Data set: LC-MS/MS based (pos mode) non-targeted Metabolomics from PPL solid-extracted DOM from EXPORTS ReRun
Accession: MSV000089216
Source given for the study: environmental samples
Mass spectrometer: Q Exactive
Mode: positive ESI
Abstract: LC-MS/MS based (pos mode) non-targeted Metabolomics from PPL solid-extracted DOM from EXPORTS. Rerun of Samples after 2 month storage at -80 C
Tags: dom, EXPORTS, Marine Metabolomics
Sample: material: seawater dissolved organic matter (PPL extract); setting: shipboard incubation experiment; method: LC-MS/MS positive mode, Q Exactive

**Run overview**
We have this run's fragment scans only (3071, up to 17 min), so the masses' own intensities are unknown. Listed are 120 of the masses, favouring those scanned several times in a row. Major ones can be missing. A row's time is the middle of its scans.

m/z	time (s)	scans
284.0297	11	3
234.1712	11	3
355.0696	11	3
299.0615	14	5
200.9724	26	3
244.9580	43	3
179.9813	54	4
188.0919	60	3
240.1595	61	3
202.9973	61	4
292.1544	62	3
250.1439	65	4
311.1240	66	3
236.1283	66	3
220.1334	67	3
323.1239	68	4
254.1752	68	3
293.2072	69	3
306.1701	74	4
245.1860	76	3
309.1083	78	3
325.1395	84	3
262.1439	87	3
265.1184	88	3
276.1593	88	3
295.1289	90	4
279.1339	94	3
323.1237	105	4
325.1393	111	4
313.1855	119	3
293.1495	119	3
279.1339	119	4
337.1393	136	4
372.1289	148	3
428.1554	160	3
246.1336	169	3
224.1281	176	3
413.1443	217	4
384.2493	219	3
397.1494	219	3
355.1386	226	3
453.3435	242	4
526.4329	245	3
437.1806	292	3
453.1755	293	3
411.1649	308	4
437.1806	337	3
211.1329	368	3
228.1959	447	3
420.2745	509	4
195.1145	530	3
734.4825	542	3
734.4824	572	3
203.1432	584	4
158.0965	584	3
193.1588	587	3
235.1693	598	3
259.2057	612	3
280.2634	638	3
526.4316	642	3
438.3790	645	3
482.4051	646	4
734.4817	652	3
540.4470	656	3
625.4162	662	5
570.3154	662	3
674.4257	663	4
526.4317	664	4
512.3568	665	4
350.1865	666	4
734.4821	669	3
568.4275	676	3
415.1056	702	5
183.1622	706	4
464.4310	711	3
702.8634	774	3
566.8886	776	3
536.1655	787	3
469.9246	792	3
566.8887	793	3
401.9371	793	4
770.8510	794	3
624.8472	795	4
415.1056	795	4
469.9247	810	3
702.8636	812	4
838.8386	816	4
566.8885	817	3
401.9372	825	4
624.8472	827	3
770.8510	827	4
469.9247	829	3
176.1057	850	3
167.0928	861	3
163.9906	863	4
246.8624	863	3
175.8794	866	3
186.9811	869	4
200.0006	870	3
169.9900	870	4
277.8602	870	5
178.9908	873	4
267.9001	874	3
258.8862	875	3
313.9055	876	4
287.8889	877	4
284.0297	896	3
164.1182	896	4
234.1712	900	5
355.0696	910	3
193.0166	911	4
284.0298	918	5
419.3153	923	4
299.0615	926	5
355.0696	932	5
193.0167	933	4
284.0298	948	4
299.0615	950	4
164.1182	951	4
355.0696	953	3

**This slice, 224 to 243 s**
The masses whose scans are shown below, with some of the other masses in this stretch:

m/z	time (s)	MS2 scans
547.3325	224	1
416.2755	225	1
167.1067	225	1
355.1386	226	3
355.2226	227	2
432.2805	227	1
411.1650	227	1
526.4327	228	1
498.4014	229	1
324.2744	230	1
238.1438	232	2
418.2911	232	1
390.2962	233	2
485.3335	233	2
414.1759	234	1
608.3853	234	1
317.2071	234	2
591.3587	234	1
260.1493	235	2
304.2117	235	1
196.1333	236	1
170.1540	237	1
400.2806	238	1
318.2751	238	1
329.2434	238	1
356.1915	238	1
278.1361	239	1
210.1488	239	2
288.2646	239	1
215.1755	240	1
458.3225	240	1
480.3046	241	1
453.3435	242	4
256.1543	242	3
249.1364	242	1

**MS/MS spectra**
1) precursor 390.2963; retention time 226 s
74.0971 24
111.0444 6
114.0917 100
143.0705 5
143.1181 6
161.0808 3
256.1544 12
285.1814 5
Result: Tentative composition C19H40N3O5+. Another ion of the same compound would help confirm this.
Fragment ions: 74.0971 = C4H12N+; 111.0444 = C6H7O2+; 114.0917 = C6H12NO+; 143.0705 = C7H11O3+; 143.1181 = C7H15N2O+

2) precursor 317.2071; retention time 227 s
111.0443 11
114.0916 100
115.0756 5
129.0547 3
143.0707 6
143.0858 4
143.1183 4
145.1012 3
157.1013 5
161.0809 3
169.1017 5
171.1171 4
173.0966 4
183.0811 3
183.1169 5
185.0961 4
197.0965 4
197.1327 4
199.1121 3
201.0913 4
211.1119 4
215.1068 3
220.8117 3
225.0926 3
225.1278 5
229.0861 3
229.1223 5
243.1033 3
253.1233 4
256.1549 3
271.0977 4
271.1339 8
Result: Tentative composition C15H29N2O5+. Another ion of the same compound would help confirm this.
Fragment ions: 111.0443 = C6H7O2+; 114.0916 = C6H12NO+; 115.0756 = C6H11O2+; 143.0707 = C7H11O3+ loss of C8H18N2O2; 143.0858 = C11H11+; 157.1013 = C12H13+; 169.1017 = C13H13+; 171.1171 = C13H15+; 183.1169 = C14H15+; 185.0961 = C13H13O+

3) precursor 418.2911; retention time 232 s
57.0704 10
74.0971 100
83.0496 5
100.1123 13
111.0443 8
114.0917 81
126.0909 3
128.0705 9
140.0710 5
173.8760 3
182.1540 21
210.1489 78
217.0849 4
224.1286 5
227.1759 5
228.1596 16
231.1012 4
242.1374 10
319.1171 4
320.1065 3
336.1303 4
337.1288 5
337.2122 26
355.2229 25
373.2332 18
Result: The ion is C20H40N3O6+. Another ion of the same compound would help confirm this.
Fragment ions: 57.0704 = C4H9+; 74.0971 = C4H12N+; 83.0496 = C5H7O+; 100.1123 = C6H14N+; 111.0443 = C6H7O2+; 114.0917 = C6H12NO+; 128.0705 = C6H10NO2+; 140.0710 = C7H10NO2+; 182.1540 = C11H20NO+; 210.1489 = C12H20NO2+; 224.1286 = C12H18NO3+; 227.1759 = C12H23N2O2+ loss of C8H17NO4; 228.1596 = C12H22NO3+ loss of C8H18N2O3; 337.2122 = C18H29N2O4+; 355.2229 = C18H31N2O5+; 373.2332 = C18H33N2O6+ loss of C2H7N

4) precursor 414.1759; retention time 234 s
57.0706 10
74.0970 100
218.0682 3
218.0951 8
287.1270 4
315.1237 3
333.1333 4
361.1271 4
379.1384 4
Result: The ion is C19H28NO9+.
Fragment ions: 57.0706 = C4H9+; 333.1333 = C18H21O6+

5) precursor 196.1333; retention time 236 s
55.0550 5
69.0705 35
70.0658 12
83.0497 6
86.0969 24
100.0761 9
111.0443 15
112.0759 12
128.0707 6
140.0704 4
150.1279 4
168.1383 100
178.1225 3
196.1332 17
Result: Level 3: related to the [M+H]+ ion of N-Vinylcaprolactam, C=CN1CCCCCC1=O, with +C3H4O (+56.0262 Da). Likely C11H17NO2, observed as [M+H]+. The link is tentative.
Fragment ions: 55.0550 = C4H7+ loss of C7H11NO2; 69.0705 = C5H9+ loss of C6H9NO2; 70.0658 = C4H8N+ loss of C7H10O2; 100.0761 = C5H10NO+ loss of C6H8O; 111.0443 = C6H7O2+ loss of C5H11N; 112.0759 = C6H10NO+ loss of C5H8O; 128.0707 = C6H10NO2+ loss of C5H8; 168.1383 = C10H18NO+ loss of CO; 178.1225 = C11H16NO+ loss of H2O; 196.1332 = precursor

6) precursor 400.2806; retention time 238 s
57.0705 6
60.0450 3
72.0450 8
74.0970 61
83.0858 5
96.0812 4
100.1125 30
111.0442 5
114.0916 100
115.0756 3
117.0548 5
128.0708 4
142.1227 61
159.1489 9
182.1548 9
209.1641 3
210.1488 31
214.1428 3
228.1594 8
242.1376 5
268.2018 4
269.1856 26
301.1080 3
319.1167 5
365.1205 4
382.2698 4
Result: Tentative composition C20H38N3O5+.
Fragment ions: 57.0705 = C4H9+; 72.0450 = C3H6NO+; 74.0970 = C4H12N+; 83.0858 = C6H11+; 100.1125 = C6H14N+; 111.0442 = C6H7O2+; 114.0916 = C6H12NO+; 117.0548 = C5H9O3+; 142.1227 = C8H16NO+; 159.1489 = C8H19N2O+; 182.1548 = C11H20NO+; 210.1488 = C12H20NO2+ loss of C8H18N2O3; 228.1594 = C12H22NO3+ loss of C8H16N2O2; 268.2018 = C14H26N3O2+ loss of C6H12O3

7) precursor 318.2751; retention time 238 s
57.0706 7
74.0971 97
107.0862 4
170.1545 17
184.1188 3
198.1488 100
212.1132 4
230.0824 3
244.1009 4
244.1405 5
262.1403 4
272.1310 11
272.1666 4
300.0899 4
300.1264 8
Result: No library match. Candidate ion formulas, none certain: C16H36N3O3+, score 0.14. Small ions: 170.1545 C10H20NO+, 74.0971 C4H12N+.

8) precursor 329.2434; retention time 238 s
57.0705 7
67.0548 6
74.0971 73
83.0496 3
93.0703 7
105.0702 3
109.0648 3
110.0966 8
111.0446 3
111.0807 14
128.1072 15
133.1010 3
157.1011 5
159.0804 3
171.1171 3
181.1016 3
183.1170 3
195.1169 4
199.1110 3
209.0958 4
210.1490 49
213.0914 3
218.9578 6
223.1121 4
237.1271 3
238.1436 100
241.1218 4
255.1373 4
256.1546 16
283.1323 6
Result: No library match. No confident formula. Small ions: 128.1072 C7H14NO+, 111.0807 C7H11O+, 110.0966 C7H12N+, 93.0703 C7H9+, 74.0971 C4H12N+, 67.0548 C5H7+, 57.0705 C4H9+.

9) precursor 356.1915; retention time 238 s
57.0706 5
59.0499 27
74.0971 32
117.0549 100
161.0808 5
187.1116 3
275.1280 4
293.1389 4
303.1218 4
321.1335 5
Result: Tentative composition C14H30NO9+.
Fragment ions: 57.0706 = C4H9+; 59.0499 = C3H7O+; 117.0549 = C5H9O3+; 161.0808 = C7H13O4+ loss of C7H17NO5

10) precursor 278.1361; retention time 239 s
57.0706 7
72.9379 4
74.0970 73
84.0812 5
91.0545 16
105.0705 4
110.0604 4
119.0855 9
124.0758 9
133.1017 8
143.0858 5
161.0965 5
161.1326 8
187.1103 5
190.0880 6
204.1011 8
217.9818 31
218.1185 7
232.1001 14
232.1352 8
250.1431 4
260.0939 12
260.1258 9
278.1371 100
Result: The ion is C13H21NNaO4+. Another ion of the same compound would help confirm this.
Fragment ions: 57.0706 = C4H9+; 74.0970 = C4H12N+; 84.0812 = C5H10N+ loss of C8H11NaO4; 91.0545 = C7H7+ loss of C6H14NNaO4; 105.0705 = C8H9+ loss of C5H12NNaO4; 110.0604 = C6H8NO+ loss of C7H13NaO3; 119.0855 = C9H11+ loss of C4H10NNaO4; 124.0758 = C7H10NO+ loss of C6H11NaO3; 133.1017 = C10H13+ loss of C3H8NNaO4; 143.0858 = C11H11+; 161.0965 = C11H13O+; 161.1326 = C12H17+ loss of CH4NNaO4; 187.1103 = C11H16NaO+ loss of C2H5NO3; 218.1185 = C13H16NO2+; 260.1258 = C13H19NNaO3+ loss of H2O; 278.1371 = precursor

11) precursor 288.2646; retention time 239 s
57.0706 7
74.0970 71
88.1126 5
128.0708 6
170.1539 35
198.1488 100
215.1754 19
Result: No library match. Candidate ion formulas, none certain: C15H34N3O2+, score 0.59. The first would be C15H33N3O2 as [M+H]+. If C15H34N3O2+: assigned product ions: 215.1754 C11H23N2O2+, 170.1539 C10H20NO+, 128.0708 C6H10NO2+, 88.1126 C5H14N+, 74.0970 C4H12N+, 57.0706 C4H9+.

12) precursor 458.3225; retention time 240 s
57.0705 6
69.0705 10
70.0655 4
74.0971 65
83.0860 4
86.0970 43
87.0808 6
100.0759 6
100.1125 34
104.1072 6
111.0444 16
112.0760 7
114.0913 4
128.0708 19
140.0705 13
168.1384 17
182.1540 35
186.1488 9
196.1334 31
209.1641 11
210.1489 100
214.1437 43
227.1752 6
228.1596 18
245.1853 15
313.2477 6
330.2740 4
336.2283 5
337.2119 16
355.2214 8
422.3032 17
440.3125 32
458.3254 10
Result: C23H44N3O6+; most likely C23H43N3O6 as [M+H]+. No structure assigned.
Fragment ions: 57.0705 = C4H9+; 69.0705 = C5H9+; 74.0971 = C4H12N+; 83.0860 = C6H11+; 86.0970 = C5H12N+; 87.0808 = C5H11O+; 100.0759 = C5H10NO+; 100.1125 = C6H14N+; 104.1072 = C5H14NO+; 111.0444 = C6H7O2+; 112.0760 = C6H10NO+; 114.0913 = C6H12NO+; 128.0708 = C6H10NO2+; 140.0705 = C7H10NO2+; 168.1384 = C10H18NO+; 182.1540 = C11H20NO+; 186.1488 = C10H20NO2+; 196.1334 = C11H18NO2+; 210.1489 = C12H20NO2+; 214.1437 = C11H20NO3+; 227.1752 = C12H23N2O2+; 228.1596 = C12H22NO3+; 422.3032 = C23H40N3O4+ loss of 2 H2O; 440.3125 = C23H42N3O5+ loss of H2O; 458.3254 = precursor

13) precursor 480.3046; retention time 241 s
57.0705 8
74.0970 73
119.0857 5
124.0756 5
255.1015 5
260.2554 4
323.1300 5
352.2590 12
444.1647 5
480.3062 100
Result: Elutes with scan 12, and together they fit one molecule, C23H43N3O6, as [M+H]+ there and [M+Na]+ here. The ion is then C23H43N3NaO6+.
Fragment ions: 57.0705 = C4H9+; 74.0970 = C4H12N+; 119.0857 = C9H11+; 124.0756 = C7H10NO+; 255.1015 = C16H15O3+; 480.3062 = precursor

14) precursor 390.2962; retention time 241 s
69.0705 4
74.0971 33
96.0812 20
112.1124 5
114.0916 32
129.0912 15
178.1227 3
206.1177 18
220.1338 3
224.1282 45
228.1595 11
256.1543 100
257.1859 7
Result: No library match. Candidate ion formulas, none certain: C19H40N3O5+, score 0.44. Small ions: 129.0912 C7H13O2+, 114.0916 C6H12NO+, 112.1124 C7H14N+, 96.0812 C6H10N+, 74.0971 C4H12N+.

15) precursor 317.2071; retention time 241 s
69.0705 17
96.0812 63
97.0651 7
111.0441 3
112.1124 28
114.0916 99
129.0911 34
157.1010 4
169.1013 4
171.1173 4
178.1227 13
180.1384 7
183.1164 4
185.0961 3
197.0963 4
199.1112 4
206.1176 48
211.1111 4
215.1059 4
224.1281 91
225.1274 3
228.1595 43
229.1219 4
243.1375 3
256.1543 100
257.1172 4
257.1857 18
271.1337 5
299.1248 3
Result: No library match. Candidate ion formulas, none certain: C15H29N2O5+, score 0.61. The first would be C15H28N2O5 as [M+H]+. If C15H29N2O5+: fragment formulas: 257.1857 C13H25N2O3+, 256.1543 C13H22NO4+, 228.1595 C12H22NO3+, 224.1281 C12H18NO3+, 206.1176 C12H16NO2+, 180.1384 C11H18NO+, 171.1173 C13H15+, 129.0911 C7H13O2+, 114.0916 C6H12NO+, 112.1124 C7H14N+, 97.0651 C6H9O+, 96.0812 C6H10N+, 69.0705 C5H9+. Losses from the precursor: C2H4O2 to 257.1857.

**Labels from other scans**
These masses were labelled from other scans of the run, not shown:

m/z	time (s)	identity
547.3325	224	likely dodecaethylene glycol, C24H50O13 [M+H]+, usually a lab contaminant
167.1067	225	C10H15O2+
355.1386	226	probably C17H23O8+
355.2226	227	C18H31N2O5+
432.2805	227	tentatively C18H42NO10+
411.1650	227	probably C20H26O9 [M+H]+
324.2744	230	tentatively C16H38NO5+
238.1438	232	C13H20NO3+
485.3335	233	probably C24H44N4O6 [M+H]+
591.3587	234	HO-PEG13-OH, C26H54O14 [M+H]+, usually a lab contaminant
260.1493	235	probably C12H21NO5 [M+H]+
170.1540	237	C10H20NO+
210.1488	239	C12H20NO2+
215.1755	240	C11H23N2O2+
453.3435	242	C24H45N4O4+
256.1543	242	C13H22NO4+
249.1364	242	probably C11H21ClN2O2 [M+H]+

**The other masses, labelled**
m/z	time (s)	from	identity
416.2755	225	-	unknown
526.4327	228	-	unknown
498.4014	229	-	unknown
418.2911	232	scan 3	probably C20H40N3O6+
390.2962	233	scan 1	tentatively C19H40N3O5+
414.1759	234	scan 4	C19H28NO9+
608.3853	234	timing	probably [M+NH4]+ of the molecule that gives 591.3587 (HO-PEG13-OH), usually a lab contaminant
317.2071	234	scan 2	tentatively C15H29N2O5+
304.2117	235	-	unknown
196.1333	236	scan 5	probably C11H17NO2 [M+H]+
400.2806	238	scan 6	tentatively C20H38N3O5+
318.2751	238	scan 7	unknown
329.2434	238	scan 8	unknown
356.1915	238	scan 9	tentatively C14H30NO9+
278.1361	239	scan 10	probably C13H21NNaO4+
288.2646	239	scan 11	unknown
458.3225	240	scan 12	probably C23H43N3O6 [M+H]+
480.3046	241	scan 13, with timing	probably [M+Na]+ of the molecule that gives 458.3225 (C23H43N3O6)

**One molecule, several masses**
- At 234 s, 2 masses probably come from one molecule, HO-PEG13-OH (C26H54O14), usually a lab contaminant: 591.3587 [M+H]+ and 608.3853 [M+NH4]+.
- At 240 s, 2 masses probably come from one molecule, C23H43N3O6: 458.3225 [M+H]+ and 480.3046 [M+Na]+.